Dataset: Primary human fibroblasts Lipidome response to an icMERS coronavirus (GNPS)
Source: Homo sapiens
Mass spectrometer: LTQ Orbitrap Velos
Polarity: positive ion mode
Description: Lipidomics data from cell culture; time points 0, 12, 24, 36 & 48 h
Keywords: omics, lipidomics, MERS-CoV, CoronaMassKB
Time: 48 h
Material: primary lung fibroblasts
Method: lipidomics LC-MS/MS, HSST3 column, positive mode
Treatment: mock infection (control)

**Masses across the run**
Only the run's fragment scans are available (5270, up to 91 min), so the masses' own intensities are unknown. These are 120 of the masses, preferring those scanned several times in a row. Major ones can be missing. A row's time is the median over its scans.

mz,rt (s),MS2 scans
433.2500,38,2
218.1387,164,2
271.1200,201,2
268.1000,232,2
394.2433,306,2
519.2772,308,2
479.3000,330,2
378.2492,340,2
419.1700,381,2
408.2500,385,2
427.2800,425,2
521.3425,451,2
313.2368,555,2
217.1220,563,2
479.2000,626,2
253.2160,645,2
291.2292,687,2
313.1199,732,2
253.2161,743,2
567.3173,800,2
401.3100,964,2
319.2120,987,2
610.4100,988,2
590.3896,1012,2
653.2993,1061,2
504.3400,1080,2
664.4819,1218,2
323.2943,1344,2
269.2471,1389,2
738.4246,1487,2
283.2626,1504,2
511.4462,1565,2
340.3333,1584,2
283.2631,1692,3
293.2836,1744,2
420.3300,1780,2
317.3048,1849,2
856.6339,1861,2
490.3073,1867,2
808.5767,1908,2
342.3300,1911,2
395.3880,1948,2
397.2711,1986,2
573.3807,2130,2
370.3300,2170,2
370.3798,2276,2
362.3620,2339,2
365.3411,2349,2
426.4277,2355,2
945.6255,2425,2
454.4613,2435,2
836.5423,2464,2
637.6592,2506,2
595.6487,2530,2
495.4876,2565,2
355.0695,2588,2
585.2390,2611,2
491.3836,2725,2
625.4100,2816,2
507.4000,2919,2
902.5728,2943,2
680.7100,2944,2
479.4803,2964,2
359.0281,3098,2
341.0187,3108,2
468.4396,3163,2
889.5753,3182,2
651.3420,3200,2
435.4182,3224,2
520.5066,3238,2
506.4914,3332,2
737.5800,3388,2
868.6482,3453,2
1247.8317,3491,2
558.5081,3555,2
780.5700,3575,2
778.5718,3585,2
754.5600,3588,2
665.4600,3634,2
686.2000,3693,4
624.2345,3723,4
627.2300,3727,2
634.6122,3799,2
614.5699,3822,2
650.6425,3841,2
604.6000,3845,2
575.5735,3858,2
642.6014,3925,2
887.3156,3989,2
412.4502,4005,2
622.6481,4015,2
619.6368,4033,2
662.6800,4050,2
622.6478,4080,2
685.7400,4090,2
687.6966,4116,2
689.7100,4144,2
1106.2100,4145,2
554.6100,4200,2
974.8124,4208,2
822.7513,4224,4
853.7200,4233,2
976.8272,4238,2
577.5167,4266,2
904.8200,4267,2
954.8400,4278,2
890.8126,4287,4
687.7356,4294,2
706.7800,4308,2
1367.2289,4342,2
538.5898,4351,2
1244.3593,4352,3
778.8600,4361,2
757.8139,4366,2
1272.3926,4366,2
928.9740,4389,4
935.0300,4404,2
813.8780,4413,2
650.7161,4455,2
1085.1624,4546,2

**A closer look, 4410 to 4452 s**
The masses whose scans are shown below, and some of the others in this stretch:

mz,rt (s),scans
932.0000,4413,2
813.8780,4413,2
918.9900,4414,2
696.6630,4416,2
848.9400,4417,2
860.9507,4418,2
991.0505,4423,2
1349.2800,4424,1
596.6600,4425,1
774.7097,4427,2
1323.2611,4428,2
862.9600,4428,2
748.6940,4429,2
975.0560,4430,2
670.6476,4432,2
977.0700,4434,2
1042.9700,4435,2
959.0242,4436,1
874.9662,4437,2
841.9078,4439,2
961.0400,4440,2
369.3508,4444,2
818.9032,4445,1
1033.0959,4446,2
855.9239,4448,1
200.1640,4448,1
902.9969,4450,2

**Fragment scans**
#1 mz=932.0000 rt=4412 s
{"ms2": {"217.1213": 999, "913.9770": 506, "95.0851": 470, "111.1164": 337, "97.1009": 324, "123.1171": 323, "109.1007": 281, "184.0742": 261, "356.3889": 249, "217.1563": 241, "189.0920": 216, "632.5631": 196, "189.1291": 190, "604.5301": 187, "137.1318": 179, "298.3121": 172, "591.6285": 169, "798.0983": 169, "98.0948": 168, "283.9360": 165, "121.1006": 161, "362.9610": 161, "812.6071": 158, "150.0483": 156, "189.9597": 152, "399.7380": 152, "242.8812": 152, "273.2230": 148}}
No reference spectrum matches. No confident formula. Fragments with one fitting formula: 137.1318 C10H17+, 123.1171 C9H15+, 121.1006 C9H13+, 111.1164 C8H15+, 109.1007 C8H13+, 97.1009 C7H13+, 95.0851 C7H11+.

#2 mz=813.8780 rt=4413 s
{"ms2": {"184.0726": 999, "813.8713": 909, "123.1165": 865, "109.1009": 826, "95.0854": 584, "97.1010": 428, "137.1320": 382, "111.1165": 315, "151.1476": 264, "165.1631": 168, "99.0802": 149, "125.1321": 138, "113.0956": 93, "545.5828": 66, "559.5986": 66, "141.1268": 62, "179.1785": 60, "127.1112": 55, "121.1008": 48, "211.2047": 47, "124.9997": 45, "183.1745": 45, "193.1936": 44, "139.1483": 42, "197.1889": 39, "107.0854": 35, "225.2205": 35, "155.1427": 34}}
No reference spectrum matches. No confident formula. Fragments with one fitting formula: 165.1631 C12H21+, 151.1476 C11H19+, 137.1320 C10H17+, 125.1321 C9H17+, 123.1165 C9H15+, 111.1165 C8H15+, 109.1009 C8H13+, 97.1010 C7H13+, 95.0854 C7H11+.

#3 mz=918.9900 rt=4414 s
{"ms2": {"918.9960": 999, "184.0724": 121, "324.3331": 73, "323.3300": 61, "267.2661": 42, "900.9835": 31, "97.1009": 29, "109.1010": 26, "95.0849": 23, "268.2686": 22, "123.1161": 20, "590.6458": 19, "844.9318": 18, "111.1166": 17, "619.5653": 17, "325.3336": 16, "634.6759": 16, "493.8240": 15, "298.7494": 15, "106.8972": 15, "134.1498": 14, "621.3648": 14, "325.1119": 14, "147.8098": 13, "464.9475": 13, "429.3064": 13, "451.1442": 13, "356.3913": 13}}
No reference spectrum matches. No confident formula. Neutral losses: H2O to 900.9835. Fragments with one fitting formula: 111.1166 C8H15+, 109.1010 C8H13+, 97.1009 C7H13+.

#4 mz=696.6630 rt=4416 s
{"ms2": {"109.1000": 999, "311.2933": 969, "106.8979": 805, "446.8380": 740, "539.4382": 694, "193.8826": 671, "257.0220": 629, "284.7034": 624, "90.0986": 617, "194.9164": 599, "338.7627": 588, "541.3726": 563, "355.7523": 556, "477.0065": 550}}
Ion formula probably C47H86NO2+.

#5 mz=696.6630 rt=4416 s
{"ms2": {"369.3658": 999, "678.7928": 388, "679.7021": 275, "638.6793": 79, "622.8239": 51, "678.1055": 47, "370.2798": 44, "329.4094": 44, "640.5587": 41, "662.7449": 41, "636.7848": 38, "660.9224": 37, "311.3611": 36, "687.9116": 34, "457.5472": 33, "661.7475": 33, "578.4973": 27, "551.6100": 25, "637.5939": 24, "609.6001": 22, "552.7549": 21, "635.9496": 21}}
Ion formula probably C47H86NO2+. This scan alone may not settle the call.

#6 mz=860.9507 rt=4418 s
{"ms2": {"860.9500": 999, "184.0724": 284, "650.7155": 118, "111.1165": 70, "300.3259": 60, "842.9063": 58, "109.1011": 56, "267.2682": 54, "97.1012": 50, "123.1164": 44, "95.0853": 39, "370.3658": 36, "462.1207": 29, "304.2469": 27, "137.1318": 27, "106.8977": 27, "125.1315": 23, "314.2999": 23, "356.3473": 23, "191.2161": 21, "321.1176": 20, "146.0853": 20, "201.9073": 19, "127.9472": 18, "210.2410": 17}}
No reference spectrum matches. No confident formula. Fragments with one fitting formula: 137.1318 C10H17+, 125.1315 C9H17+, 123.1164 C9H15+, 111.1165 C8H15+, 109.1011 C8H13+, 97.1012 C7H13+, 95.0853 C7H11+.

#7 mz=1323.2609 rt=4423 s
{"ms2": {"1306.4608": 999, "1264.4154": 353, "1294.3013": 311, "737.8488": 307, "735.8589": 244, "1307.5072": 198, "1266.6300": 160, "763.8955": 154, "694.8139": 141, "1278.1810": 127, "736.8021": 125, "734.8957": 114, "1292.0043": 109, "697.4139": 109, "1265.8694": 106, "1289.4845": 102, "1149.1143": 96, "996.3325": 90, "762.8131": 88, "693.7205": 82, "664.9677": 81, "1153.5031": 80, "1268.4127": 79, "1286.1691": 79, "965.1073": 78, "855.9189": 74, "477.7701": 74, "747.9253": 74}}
Ion formula probably C90H164NO4+. This ion alone may not settle the call. Some main peaks are unassigned, so the spectrum may be mixed.

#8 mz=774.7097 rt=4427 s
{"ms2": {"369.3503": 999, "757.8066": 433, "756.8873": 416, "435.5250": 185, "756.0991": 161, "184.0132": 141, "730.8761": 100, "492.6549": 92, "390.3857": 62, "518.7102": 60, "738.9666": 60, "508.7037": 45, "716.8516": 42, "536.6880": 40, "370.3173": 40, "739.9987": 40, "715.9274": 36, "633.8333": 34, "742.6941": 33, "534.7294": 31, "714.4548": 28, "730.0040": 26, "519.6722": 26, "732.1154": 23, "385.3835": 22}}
Probably CE 26:4, C53H88O2, as [M+NH4]+.

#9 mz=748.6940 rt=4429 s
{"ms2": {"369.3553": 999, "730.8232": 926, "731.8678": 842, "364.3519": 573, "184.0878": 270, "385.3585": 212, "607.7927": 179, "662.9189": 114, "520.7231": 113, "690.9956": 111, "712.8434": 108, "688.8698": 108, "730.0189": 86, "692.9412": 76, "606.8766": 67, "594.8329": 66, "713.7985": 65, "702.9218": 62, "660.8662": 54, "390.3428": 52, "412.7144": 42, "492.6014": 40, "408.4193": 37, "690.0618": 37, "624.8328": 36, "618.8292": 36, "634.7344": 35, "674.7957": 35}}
Ion formula probably C51H90NO2+.

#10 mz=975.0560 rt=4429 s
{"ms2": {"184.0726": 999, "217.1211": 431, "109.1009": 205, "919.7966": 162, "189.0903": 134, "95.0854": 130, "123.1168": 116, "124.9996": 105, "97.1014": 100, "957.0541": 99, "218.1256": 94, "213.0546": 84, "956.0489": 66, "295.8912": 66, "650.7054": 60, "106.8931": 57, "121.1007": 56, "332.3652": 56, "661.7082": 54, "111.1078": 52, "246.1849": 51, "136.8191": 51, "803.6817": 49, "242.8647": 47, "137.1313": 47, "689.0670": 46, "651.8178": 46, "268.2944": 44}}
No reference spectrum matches. No confident formula. Fragments with one fitting formula: 123.1168 C9H15+, 121.1007 C9H13+, 109.1009 C8H13+, 97.1014 C7H13+, 95.0854 C7H11+.

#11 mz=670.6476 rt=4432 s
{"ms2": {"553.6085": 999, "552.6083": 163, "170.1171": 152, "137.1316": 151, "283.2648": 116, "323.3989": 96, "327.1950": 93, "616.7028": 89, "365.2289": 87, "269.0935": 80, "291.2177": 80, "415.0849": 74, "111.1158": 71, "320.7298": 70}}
Ion formula probably C45H84NO2+. This scan alone may not settle the call.

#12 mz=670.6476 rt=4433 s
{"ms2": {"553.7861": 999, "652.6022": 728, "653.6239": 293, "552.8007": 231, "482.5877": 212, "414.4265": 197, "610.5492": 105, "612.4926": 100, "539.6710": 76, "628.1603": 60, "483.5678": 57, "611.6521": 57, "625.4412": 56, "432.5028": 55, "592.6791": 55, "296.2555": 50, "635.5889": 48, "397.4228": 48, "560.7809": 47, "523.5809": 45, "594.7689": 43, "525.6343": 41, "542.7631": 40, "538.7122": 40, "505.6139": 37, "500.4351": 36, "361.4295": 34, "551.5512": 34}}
Ion formula probably C45H84NO2+. This scan alone may not settle the call.

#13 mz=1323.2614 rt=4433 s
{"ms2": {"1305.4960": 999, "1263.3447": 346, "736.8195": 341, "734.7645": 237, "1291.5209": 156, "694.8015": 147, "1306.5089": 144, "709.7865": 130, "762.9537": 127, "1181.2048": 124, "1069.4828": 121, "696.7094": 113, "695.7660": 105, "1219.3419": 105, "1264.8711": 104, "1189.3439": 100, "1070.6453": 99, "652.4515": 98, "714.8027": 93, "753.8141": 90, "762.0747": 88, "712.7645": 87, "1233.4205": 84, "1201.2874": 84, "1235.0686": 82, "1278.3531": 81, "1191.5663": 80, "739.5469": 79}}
Ion formula probably C90H164NO4+. This ion alone may not settle the call.

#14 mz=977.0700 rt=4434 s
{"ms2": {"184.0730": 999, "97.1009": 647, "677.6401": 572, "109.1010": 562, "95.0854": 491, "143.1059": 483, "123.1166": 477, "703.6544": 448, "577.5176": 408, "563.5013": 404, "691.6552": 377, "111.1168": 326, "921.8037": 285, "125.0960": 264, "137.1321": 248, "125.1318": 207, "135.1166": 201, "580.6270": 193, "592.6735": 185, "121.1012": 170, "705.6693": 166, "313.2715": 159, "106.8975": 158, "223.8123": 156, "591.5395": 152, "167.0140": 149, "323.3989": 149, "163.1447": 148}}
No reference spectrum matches. No confident formula. Fragments with one fitting formula: 137.1321 C10H17+, 135.1166 C10H15+, 125.1318 C9H17+, 123.1166 C9H15+, 121.1012 C9H13+, 111.1168 C8H15+, 109.1010 C8H13+, 97.1009 C7H13+, 95.0854 C7H11+.

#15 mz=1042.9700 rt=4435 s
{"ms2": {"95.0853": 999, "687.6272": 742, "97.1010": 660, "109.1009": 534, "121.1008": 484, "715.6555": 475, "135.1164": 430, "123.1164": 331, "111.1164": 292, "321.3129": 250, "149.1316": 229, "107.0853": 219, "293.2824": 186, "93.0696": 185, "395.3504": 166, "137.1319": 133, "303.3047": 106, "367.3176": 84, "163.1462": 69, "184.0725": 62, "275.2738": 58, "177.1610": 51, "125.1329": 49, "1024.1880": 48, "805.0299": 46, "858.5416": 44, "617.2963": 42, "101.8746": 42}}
Ion formula probably C67H128NO6+.
Annotated peaks:
- 715.6555: C47H87O4+
- 687.6272: C45H83O4+
- 395.3504: C25H47O3+
- 367.3176: C23H43O3+
- 321.3129: C22H41O+
- 303.3047: C22H39+
- 293.2824: C20H37O+
- 275.2738: C20H35+
- 149.1316: C11H17+
- 137.1319: C10H17+
- 135.1164: C10H15+
- 125.1329: C9H17+
- 123.1164: C9H15+
- 121.1008: C9H13+
- 111.1164: C8H15+
- 109.1009: C8H13+
- 107.0853: C8H11+
- 97.1010: C7H13+
- 95.0853: C7H11+
- 93.0696: C7H9+

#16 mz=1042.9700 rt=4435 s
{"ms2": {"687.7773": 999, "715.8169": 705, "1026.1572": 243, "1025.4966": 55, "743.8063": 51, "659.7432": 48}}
Ion formula probably C67H128NO6+.
Annotated peaks:
- 687.7773: C49H99+
- 659.7432: C47H95+

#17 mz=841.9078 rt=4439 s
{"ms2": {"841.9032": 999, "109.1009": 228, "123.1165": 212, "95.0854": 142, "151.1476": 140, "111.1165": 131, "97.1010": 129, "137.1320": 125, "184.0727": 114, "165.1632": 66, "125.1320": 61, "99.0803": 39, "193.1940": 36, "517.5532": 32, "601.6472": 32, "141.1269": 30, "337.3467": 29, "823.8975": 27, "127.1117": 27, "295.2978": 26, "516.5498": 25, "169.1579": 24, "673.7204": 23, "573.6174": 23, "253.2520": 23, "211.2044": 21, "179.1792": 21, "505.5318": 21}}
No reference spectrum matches. No confident formula. Neutral losses: H2O to 823.8975. Fragments with one fitting formula: 165.1632 C12H21+, 151.1476 C11H19+, 137.1320 C10H17+, 125.1320 C9H17+, 123.1165 C9H15+, 111.1165 C8H15+, 109.1009 C8H13+, 97.1010 C7H13+, 95.0854 C7H11+.

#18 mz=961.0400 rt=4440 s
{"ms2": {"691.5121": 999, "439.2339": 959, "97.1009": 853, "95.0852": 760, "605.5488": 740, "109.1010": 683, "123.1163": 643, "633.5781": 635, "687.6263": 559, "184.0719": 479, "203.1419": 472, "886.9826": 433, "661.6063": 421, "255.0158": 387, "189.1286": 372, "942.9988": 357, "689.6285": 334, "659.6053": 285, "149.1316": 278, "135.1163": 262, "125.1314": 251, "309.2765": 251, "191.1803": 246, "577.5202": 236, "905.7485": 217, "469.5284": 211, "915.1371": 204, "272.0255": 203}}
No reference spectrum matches. No confident formula. Fragments with one fitting formula: 135.1163 C10H15+, 125.1314 C9H17+, 123.1163 C9H15+, 109.1010 C8H13+, 97.1009 C7H13+, 95.0852 C7H11+.

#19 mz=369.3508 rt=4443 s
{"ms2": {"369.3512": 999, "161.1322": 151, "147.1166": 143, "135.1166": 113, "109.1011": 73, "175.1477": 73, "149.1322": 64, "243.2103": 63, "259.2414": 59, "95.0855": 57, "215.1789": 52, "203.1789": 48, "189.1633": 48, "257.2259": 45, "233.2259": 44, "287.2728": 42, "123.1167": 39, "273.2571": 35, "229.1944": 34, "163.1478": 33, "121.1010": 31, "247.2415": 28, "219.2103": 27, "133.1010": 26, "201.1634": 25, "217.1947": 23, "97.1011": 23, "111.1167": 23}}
The ion is C27H45+. (p = 1.00). Class: Steroids and steroid derivatives.
Annotated peaks:
- 369.3512: precursor
- 287.2728: C21H35+ (loss of C6H10)
- 273.2571: C20H33+ (loss of C7H12)
- 259.2414: C19H31+
- 257.2259: C19H29+
- 247.2415: C18H31+
- 243.2103: C18H27+
- 233.2259: C17H29+
- 229.1944: C17H25+
- 219.2103: C16H27+
- 217.1947: C16H25+
- 215.1789: C16H23+
- 203.1789: C15H23+
- 201.1634: C15H21+
- 189.1633: C14H21+
- 175.1477: C13H19+
- 163.1478: C12H19+
- 161.1322: C12H17+
- 149.1322: C11H17+
- 147.1166: C11H15+
- 135.1166: C10H15+
- 133.1010: C10H13+
- 123.1167: C9H15+
- 121.1010: C9H13+
- 111.1167: C8H15+
- 109.1011: C8H13+
- 97.1011: C7H13+
- 95.0855: C7H11+

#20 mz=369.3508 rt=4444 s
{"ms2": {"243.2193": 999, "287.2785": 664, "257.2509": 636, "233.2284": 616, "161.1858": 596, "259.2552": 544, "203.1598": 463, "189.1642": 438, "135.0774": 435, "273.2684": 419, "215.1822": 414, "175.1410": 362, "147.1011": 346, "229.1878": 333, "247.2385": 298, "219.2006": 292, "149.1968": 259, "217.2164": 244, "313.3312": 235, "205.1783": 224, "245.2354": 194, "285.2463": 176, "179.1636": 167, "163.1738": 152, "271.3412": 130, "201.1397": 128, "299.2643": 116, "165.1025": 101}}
Ion formula probably C27H45+. This scan alone may not settle the call. Some main peaks are unassigned, so the spectrum may be mixed.

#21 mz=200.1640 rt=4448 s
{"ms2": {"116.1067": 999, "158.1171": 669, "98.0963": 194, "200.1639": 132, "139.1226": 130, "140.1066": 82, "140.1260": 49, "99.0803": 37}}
C11H22NO2+; most likely C11H21NO2 as [M+H]+. No structure assigned. (p = 0.74).
Annotated peaks:
- 200.1639: precursor
- 158.1171: C8H16NO2+ (loss of C3H6)
- 140.1066: C8H14NO+ (loss of C3H8O)
- 116.1067: C6H14NO+ (loss of C5H8O)
- 98.0963: C6H12N+

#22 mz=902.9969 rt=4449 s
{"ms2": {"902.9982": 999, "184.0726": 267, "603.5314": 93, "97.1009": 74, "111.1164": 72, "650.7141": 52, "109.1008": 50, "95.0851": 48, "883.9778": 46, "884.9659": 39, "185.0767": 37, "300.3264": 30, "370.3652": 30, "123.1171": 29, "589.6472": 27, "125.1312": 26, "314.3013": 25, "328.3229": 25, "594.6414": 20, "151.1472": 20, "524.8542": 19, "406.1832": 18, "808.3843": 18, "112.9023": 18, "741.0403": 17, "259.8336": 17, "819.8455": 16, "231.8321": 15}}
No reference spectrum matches. No confident formula. Fragments with one fitting formula: 125.1312 C9H17+, 123.1171 C9H15+, 111.1164 C8H15+, 109.1008 C8H13+, 97.1009 C7H13+, 95.0851 C7H11+.

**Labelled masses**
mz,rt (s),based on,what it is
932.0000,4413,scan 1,unlabelled
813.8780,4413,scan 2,unlabelled
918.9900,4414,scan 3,unlabelled
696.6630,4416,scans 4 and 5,tentatively C47H86NO2+
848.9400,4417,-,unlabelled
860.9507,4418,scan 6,unlabelled
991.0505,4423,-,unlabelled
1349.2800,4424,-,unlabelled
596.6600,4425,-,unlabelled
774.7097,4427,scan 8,"likely CE 26:4, C53H88O2 [M+NH4]+"
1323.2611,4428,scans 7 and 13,tentatively C90H164NO4+ (the spectrum may be mixed)
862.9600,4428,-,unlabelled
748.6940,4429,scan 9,tentatively C51H90NO2+
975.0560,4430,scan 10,unlabelled
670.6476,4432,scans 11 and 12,tentatively C45H84NO2+
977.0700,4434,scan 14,unlabelled
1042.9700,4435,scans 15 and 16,tentatively C67H128NO6+
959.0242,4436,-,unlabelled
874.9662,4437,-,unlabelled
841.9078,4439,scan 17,unlabelled
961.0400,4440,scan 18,unlabelled
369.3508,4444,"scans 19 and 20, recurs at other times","C27H45+ (perhaps background, or a peak's tail)"
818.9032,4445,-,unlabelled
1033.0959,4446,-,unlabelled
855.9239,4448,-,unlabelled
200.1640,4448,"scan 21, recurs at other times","probably C11H21NO2 [M+H]+ (perhaps background, or a peak's tail)"
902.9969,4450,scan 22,unlabelled